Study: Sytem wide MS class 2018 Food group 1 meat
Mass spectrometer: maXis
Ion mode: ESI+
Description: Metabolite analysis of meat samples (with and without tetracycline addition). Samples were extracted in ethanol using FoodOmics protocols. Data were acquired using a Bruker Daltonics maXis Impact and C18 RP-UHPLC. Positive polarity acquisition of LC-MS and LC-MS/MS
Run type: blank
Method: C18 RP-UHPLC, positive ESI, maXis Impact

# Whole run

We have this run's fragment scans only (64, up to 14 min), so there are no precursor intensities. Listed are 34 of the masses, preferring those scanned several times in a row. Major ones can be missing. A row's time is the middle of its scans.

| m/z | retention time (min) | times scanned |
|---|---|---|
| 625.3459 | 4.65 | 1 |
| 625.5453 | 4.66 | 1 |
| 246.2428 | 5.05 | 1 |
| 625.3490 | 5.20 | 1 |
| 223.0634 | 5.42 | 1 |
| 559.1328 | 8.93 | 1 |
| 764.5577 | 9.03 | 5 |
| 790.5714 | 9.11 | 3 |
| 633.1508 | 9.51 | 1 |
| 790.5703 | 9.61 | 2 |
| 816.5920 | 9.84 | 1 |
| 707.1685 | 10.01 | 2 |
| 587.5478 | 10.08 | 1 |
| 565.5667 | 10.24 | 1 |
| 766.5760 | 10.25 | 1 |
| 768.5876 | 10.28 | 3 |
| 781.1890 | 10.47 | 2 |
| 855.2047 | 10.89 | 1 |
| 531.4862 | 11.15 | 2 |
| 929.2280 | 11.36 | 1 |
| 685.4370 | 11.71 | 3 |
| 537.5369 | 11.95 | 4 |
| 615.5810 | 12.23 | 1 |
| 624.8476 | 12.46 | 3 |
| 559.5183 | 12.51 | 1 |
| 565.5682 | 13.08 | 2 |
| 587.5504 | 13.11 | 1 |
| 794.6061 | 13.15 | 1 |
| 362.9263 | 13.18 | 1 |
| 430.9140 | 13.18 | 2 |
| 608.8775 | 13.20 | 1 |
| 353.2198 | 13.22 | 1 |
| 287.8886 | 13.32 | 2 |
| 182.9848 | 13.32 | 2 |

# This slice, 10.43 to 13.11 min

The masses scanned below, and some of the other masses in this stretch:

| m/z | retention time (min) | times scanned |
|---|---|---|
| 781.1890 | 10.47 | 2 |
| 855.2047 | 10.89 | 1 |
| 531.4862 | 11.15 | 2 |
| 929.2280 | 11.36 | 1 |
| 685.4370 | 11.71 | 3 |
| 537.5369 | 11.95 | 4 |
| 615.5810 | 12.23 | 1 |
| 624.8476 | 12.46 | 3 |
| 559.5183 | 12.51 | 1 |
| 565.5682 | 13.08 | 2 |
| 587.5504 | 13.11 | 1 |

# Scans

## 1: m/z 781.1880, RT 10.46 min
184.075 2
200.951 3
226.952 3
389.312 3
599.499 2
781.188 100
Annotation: Likely siloxane background ion. This scan alone may not settle the call.

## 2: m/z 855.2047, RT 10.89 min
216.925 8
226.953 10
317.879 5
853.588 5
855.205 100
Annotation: Likely siloxane background ion. This scan alone may not settle the call.

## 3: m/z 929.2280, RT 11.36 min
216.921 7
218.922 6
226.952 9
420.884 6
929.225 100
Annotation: Likely siloxane background ion. This scan alone may not settle the call.

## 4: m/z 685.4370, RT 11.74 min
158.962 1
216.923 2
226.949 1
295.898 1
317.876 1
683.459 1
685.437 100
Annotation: Ion formula C42H63NaO4P+; adduct and structure open. Another ion of the same compound would help confirm this.

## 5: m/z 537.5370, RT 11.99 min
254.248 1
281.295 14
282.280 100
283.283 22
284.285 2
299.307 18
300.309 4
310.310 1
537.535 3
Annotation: Tentatively N-[2-(hexadecanoylamino)ethyl]hexadecanamide, CCCCCCCCCCCCCCCC(=O)NCCNC(=O)CCCCCCCCCCCCCCC or a related isomer (C34H68N2O2, [M+H]+).
Peaks:
- 281.295 = C18H37N2+
- 282.280 = C18H36NO+
- 299.307 = C18H39N2O+
- 537.535 = C34H69N2O2+ (precursor)

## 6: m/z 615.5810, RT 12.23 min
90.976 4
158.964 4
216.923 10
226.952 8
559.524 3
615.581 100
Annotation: Likely inorganic or metal-containing ion.

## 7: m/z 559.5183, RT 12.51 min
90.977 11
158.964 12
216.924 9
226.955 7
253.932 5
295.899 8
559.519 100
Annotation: Likely inorganic or metal-containing ion.

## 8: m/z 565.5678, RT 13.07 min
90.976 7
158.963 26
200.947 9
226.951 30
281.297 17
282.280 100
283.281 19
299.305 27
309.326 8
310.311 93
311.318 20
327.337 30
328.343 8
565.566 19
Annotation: Tentatively N-[2-(hexadecanoylamino)ethyl]octadecanamide, CCCCCCCCCCCCCCCCCC(=O)NCCNC(=O)CCCCCCCCCCCCCCC or a related isomer (C36H72N2O2, [M+H]+).
Peaks:
- 281.297 = C18H37N2+
- 282.280 = C18H36NO+
- 299.305 = C18H39N2O+
- 309.326 = C20H41N2+
- 310.311 = C20H40NO+
- 327.337 = C20H43N2O+
- 565.566 = C36H73N2O2+ (precursor)

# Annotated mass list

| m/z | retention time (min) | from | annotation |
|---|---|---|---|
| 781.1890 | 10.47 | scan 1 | probably a siloxane background ion |
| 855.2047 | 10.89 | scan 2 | probably a siloxane background ion |
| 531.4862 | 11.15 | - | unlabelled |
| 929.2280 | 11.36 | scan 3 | probably a siloxane background ion |
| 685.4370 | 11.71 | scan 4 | probably C42H63NaO4P+ |
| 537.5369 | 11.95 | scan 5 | tentatively N-[2-(hexadecanoylamino)ethyl]hexadecanamide or an isomer, C34H68N2O2 [M+H]+, usually a lab contaminant |
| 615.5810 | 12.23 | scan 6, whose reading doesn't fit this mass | unlabelled |
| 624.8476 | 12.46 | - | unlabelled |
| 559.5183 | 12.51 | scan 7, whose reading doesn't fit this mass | unlabelled |
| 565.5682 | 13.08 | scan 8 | tentatively N-[2-(hexadecanoylamino)ethyl]octadecanamide or an isomer, C36H72N2O2 [M+H]+, usually a lab contaminant |
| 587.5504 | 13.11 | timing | probably [M+Na]+ of the molecule that gives 565.5682 (tentatively N-[2-(hexadecanoylamino)ethyl]octadecanamide or an isomer), usually a lab contaminant |

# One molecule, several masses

- At 13.08 min, 2 masses probably come from one molecule, tentatively N-[2-(hexadecanoylamino)ethyl]octadecanamide or an isomer (C36H72N2O2), usually a lab contaminant: 565.5682 [M+H]+ and 587.5504 [M+Na]+.